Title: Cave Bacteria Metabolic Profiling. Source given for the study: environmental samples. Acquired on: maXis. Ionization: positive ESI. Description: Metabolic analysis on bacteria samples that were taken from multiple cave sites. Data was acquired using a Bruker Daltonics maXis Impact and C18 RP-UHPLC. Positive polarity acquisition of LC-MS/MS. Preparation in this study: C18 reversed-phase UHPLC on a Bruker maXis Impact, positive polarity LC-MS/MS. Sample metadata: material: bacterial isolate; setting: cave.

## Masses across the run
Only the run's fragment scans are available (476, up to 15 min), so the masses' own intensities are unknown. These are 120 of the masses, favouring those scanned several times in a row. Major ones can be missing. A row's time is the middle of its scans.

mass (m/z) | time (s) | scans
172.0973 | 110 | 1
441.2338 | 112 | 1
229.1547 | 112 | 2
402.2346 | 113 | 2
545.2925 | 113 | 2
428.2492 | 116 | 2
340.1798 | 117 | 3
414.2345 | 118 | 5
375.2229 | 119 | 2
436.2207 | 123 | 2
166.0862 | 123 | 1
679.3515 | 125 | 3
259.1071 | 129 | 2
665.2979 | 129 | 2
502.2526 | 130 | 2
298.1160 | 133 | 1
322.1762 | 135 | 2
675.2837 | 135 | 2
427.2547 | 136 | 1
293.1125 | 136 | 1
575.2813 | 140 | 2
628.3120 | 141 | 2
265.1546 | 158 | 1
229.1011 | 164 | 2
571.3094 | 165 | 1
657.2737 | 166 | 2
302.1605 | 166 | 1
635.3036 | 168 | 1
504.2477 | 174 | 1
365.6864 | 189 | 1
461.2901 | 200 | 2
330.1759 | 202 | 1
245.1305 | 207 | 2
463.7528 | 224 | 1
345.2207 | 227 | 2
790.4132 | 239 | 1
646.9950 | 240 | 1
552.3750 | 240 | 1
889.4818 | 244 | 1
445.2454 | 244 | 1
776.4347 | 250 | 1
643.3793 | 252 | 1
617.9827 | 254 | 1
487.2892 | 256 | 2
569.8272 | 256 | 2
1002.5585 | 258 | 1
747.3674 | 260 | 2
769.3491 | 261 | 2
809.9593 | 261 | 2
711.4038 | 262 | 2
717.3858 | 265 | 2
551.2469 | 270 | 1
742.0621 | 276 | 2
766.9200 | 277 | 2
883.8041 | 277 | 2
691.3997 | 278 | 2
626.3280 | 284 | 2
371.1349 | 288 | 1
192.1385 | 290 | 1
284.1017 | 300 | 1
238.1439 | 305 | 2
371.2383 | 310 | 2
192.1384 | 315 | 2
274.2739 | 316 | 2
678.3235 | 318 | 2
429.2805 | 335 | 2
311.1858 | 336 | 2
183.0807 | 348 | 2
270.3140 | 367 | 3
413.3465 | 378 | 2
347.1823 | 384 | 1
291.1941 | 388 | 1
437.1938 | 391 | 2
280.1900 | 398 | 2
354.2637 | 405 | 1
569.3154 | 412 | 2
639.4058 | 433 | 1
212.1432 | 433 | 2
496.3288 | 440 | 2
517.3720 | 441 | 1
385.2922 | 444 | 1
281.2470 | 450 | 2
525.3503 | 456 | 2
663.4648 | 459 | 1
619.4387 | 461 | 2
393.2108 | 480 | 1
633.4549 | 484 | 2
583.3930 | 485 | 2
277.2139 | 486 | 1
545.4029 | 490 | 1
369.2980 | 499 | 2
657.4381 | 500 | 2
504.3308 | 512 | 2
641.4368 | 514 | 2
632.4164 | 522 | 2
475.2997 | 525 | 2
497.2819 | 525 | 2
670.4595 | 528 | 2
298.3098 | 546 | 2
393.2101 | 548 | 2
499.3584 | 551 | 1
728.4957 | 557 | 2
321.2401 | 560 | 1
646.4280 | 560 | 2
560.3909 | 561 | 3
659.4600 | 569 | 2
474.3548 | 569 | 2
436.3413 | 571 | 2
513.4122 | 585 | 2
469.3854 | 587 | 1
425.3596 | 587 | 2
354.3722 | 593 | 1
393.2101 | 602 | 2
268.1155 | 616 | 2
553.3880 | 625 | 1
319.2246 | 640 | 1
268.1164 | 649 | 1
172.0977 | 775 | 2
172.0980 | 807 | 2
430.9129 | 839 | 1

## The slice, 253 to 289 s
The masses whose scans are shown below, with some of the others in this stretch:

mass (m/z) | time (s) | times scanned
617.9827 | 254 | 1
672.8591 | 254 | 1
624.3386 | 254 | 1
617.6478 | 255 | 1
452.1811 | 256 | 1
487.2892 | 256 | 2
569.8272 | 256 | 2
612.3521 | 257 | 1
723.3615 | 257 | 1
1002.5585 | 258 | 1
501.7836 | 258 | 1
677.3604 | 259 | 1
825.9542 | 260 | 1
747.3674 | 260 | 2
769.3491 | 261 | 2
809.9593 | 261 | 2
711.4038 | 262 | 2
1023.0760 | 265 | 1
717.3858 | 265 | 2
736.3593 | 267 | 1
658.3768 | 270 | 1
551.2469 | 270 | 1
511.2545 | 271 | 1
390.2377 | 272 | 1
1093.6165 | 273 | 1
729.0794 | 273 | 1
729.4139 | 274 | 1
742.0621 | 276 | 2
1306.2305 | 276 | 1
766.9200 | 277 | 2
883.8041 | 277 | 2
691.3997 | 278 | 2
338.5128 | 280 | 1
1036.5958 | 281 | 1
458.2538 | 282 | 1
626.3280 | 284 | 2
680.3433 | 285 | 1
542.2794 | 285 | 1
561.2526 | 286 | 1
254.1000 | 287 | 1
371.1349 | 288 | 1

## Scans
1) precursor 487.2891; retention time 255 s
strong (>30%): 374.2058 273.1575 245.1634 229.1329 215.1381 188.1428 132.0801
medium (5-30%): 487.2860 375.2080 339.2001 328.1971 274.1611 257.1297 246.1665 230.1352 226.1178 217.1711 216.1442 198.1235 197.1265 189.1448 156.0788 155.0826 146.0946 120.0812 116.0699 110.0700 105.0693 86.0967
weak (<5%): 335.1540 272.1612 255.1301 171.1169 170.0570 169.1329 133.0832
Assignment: C26H39N4O5+; most likely C26H38N4O5 as [M+H]+. No structure assigned.
Peak assignments:
374.2058 = C20H28N3O4+
339.2001 = C16H27N4O4+
272.1612 = C12H22N3O4+
229.1329 = C14H17N2O+
226.1178 = C10H16N3O3+
217.1711 = C14H21N2+
215.1381 = C10H19N2O3+
198.1235 = C9H16N3O2+
188.1428 = C13H18N+
171.1169 = C13H15+
170.0570 = C6H8N3O3+
169.1329 = C9H17N2O+
155.0826 = C7H11N2O2+
132.0801 = C9H10N+
120.0812 = C8H10N+
116.0699 = C5H10NO2+
110.0700 = C5H8N3+
105.0693 = C8H9+
86.0967 = C5H12N+

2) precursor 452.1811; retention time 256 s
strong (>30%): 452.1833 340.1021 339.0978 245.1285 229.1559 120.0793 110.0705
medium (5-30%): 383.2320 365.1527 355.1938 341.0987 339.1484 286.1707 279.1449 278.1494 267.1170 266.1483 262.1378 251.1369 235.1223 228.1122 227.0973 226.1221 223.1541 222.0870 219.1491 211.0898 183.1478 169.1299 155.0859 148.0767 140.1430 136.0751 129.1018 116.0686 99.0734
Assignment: Best ion formula, uncertain: C19H31N3NaO6S+. Another ion of the same compound would help confirm this.
Peak assignments:
452.1833 = precursor
169.1299 = C7H18N2NaO+
148.0767 = C9H10NO+
140.1430 = C9H18N+
129.1018 = C6H13N2O+

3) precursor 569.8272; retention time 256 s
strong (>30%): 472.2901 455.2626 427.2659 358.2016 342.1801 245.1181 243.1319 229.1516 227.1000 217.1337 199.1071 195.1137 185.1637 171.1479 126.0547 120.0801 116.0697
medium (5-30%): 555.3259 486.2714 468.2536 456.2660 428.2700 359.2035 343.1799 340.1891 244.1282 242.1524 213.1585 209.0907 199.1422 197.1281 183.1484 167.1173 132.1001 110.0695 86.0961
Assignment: Low-mass fragments fit 116.0697 C5H10NO2+, 86.0961 C5H12N+. Often a marker: 86.0961 (leucine or isoleucine immonium); isomers are possible.

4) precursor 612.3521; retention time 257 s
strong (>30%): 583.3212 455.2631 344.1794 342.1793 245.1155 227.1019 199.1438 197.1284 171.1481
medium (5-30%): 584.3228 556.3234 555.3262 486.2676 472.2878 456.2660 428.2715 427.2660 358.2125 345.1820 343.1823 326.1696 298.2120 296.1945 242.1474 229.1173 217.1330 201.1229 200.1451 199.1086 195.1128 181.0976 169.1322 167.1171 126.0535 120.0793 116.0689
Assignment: Low-mass fragments fit 116.0689 C5H10NO2+.

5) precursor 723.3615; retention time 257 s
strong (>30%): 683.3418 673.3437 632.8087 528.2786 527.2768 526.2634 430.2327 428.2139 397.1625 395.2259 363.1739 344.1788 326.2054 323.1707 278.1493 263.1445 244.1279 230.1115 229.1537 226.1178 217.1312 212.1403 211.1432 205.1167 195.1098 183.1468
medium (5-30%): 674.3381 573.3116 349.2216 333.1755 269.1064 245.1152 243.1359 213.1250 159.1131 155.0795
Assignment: Unassigned.

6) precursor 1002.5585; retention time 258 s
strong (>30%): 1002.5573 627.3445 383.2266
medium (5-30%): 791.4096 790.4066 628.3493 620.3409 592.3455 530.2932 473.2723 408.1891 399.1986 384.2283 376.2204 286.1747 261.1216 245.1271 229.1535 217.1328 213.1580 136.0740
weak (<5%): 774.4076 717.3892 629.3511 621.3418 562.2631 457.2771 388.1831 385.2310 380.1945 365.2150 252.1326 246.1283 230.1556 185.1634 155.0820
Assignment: C52H76N9O11+; most likely C52H75N9O11 as [M+H]+. No structure assigned.
Peak assignments:
1002.5573 = precursor
217.1328 = C13H17N2O+

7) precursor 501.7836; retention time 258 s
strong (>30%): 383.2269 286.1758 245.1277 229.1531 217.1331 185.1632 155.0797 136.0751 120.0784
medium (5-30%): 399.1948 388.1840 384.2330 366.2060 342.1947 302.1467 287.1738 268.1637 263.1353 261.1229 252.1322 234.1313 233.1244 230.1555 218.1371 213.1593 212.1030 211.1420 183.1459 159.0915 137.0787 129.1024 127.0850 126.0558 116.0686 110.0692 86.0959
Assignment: Low-mass fragments fit 86.0959 C5H12N+. Often a marker: 86.0959 (leucine or isoleucine immonium); isomers are possible.

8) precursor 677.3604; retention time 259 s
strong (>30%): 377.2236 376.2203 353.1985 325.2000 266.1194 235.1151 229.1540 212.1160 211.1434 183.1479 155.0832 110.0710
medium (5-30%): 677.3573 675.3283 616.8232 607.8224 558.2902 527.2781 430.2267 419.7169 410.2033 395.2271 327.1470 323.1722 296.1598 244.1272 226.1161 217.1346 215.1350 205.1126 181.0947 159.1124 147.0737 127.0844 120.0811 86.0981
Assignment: C36H49N6O7+; most likely C36H48N6O7 as [M+H]+. No structure assigned. This scan alone may not settle the call.
Peak assignments:
266.1194 = C17H16NO2+
229.1540 = C11H21N2O3+
226.1161 = C5H16N5O5+
217.1346 = C13H17N2O+
211.1434 = C11H19N2O2+
159.1124 = C7H15N2O2+
155.0832 = C7H11N2O2+
120.0811 = C8H10N+
110.0710 = C5H8N3+
86.0981 = C5H12N+

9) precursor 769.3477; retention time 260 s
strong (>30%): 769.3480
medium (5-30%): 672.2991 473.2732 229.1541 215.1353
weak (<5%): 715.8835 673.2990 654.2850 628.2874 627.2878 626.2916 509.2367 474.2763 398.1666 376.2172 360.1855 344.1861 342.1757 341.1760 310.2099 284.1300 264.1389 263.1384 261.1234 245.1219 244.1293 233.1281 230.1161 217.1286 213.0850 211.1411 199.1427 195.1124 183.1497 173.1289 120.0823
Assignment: C39H50N6NaO9+; most likely C39H50N6O9 as [M+Na]+. No structure assigned. Another ion of the same compound would help confirm this.
Peak assignments:
769.3480 = precursor
183.1497 = C10H19N2O+
120.0823 = C8H10N+

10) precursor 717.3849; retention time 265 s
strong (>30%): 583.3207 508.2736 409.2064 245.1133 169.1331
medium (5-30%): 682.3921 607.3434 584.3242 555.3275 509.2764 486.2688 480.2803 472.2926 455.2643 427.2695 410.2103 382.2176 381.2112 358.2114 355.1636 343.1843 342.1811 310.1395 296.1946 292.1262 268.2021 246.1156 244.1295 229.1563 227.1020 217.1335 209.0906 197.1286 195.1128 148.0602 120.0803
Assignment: Losses from the precursor: C6H10O5 to 555.3275.

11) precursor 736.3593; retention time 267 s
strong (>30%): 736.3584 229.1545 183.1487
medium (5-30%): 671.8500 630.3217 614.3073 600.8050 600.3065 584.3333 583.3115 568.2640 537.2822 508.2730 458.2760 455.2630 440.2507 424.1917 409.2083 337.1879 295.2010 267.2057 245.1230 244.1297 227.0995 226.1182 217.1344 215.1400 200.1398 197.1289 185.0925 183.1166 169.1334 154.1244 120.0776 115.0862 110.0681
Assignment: Best ion formula, uncertain: C38H50N5O10+. This scan alone may not settle the call.
Peak assignments:
736.3584 = precursor
245.1230 = C9H17N4O4+
244.1297 = C10H18N3O4+
229.1545 = C11H21N2O3+
227.0995 = C5H15N4O6+
226.1182 = C10H16N3O3+
217.1344 = C13H17N2O+
215.1400 = C10H19N2O3+
200.1398 = C9H18N3O2+
197.1289 = C10H17N2O2+
185.0925 = C8H13N2O3+
183.1487 = C10H19N2O+
183.1166 = C14H15+
169.1334 = C9H17N2O+
154.1244 = C9H16NO+
120.0776 = C3H10N3O2+
115.0862 = C5H11N2O+

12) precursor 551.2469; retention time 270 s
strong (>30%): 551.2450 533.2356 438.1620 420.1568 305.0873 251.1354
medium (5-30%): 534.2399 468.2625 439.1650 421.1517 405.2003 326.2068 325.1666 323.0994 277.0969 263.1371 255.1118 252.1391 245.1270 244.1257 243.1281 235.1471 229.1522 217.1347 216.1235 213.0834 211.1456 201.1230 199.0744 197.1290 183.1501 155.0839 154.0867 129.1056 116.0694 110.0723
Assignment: C27H36N4NaO7+; most likely C27H36N4O7 as [M+Na]+. No structure assigned. This scan alone may not settle the call.
Peak assignments:
551.2450 = precursor
533.2356 = C27H34N4NaO6+
244.1257 = C8H19N3NaO4+
243.1281 = C6H19N4O6+
217.1347 = C13H17N2O+
216.1235 = C10H18NO4+
183.1501 = C10H19N2O+
154.0867 = C8H12NO2+
110.0723 = C5H8N3+

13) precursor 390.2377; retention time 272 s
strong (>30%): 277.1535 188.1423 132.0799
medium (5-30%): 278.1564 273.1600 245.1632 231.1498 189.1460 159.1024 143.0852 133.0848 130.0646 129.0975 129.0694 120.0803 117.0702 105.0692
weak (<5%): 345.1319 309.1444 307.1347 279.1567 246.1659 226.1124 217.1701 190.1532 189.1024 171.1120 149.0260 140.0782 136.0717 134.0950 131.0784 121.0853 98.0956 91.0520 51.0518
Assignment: Best ion formula, uncertain: C21H32N3O4+.
Peak assignments:
277.1535 = C15H21N2O3+
273.1600 = C16H21N2O2+
245.1632 = C15H21N2O+
231.1498 = C14H19N2O+
188.1423 = C13H18N+
159.1024 = C8H15O3+
143.0852 = C11H11+
132.0799 = C9H10N+
130.0646 = C9H8N+
129.0694 = C10H9+
120.0803 = C8H10N+
117.0702 = C9H9+
105.0692 = C8H9+
91.0520 = C2H7N2O2+

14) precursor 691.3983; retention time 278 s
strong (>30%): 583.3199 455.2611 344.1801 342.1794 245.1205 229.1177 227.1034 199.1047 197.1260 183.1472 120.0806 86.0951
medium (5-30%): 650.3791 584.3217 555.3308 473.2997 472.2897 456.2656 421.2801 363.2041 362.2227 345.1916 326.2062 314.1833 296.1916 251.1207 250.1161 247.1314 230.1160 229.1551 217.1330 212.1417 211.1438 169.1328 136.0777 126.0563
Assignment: Low-mass fragments fit 86.0951 C5H12N+. Often a marker: 86.0951 (leucine or isoleucine immonium); isomers are possible.

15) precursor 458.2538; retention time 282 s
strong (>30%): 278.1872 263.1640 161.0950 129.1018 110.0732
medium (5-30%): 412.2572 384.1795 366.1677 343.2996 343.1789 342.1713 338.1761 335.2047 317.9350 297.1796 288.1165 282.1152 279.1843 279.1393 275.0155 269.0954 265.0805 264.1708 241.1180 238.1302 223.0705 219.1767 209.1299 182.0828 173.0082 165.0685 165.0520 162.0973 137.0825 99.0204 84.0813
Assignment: C26H36NO6+; most likely C26H35NO6 as [M+H]+. No structure assigned. This scan alone may not settle the call.
Peak assignments:
384.1795 = C22H26NO5+
342.1713 = C20H24NO4+
338.1761 = C21H24NO3+
335.2047 = C23H27O2+
282.1152 = C17H16NO3+
279.1393 = C19H19O2+
263.1640 = C16H23O3+
238.1302 = C9H20NO6+
219.1767 = C15H23O+
182.0828 = C9H12NO3+
173.0082 = C6H5O6+
165.0685 = C13H9+
161.0950 = C11H13O+
137.0825 = C5H13O4+
84.0813 = C5H10N+

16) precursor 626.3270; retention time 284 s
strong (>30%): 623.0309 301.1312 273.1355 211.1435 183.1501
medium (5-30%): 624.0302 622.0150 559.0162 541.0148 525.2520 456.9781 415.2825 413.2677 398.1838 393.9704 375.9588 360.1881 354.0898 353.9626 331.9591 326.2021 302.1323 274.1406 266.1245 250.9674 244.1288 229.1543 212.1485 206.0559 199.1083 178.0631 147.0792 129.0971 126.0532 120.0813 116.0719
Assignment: C31H44N7O7+; most likely C31H43N7O7 as [M+H]+. No structure assigned.
Peak assignments:
525.2520 = C26H33N6O6+
398.1838 = C20H24N5O4+
326.2021 = C11H28N5O6+
229.1543 = C11H21N2O3+
211.1435 = C11H19N2O2+
206.0559 = C9H8N3O3+
199.1083 = C9H15N2O3+
183.1501 = C10H19N2O+
120.0813 = C8H10N+
116.0719 = C5H10NO2+

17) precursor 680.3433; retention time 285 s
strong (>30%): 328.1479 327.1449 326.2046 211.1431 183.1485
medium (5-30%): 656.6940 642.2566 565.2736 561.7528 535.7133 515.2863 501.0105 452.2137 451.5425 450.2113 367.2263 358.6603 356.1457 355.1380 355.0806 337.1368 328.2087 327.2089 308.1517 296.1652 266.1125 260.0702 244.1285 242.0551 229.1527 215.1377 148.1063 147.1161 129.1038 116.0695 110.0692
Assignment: Low-mass fragments fit 148.1063 C5H14N3O2+, 116.0695 C5H10NO2+.

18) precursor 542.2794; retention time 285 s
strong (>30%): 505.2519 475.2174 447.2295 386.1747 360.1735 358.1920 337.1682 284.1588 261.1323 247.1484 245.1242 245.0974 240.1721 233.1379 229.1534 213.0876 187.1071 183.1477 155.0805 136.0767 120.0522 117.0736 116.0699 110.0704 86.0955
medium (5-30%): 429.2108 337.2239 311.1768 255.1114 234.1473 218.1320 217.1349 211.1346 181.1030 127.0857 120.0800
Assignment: Low-mass fragments fit 116.0699 C5H10NO2+, 86.0955 C5H12N+. Often a marker: 86.0955 (leucine or isoleucine immonium); isomers are possible.

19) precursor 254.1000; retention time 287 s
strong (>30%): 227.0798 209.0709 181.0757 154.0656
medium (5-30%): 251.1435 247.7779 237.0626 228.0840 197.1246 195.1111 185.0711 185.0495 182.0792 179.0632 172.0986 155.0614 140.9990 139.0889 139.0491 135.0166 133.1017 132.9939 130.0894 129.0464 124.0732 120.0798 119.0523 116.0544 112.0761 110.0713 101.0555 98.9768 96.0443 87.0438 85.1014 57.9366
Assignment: Low-mass fragments fit 87.0438 C4H7O2+, 85.1014 C6H13+.

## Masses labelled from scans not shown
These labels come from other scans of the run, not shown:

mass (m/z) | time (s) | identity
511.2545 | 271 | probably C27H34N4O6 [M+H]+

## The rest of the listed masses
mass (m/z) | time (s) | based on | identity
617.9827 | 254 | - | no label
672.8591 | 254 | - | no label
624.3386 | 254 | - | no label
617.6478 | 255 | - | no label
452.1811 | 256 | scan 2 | tentatively C19H31N3NaO6S+
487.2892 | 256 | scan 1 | probably C26H38N4O5 [M+H]+
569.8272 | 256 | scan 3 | no label
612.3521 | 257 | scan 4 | no label
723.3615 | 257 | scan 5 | no label
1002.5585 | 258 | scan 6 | probably C52H75N9O11 [M+H]+
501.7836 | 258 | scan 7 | no label
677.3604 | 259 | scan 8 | probably C36H48N6O7 [M+H]+
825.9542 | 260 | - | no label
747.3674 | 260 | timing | probably [M+H]+ of the molecule that gives 769.3491 (C39H50N6O9)
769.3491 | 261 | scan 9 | probably C39H50N6O9 [M+Na]+
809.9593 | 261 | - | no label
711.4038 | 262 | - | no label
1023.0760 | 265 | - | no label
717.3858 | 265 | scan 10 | no label
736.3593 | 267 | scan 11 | tentatively C38H50N5O10+
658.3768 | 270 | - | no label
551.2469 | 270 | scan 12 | probably C27H36N4O7 [M+Na]+
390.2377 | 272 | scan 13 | tentatively C21H32N3O4+
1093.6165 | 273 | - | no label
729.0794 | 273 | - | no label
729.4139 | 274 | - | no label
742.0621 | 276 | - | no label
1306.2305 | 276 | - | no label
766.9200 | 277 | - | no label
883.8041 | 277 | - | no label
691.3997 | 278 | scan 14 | no label
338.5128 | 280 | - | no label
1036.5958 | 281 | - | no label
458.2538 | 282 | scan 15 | probably C26H35NO6 [M+H]+
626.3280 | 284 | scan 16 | probably C31H43N7O7 [M+H]+
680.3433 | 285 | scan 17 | no label
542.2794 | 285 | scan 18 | no label
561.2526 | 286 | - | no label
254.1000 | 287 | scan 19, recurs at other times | no label (perhaps background, or a peak's tail)
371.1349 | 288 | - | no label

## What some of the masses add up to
- At 261 s, 2 masses probably come from one molecule, C39H50N6O9: 769.3491 [M+Na]+ and 747.3674 [M+H]+.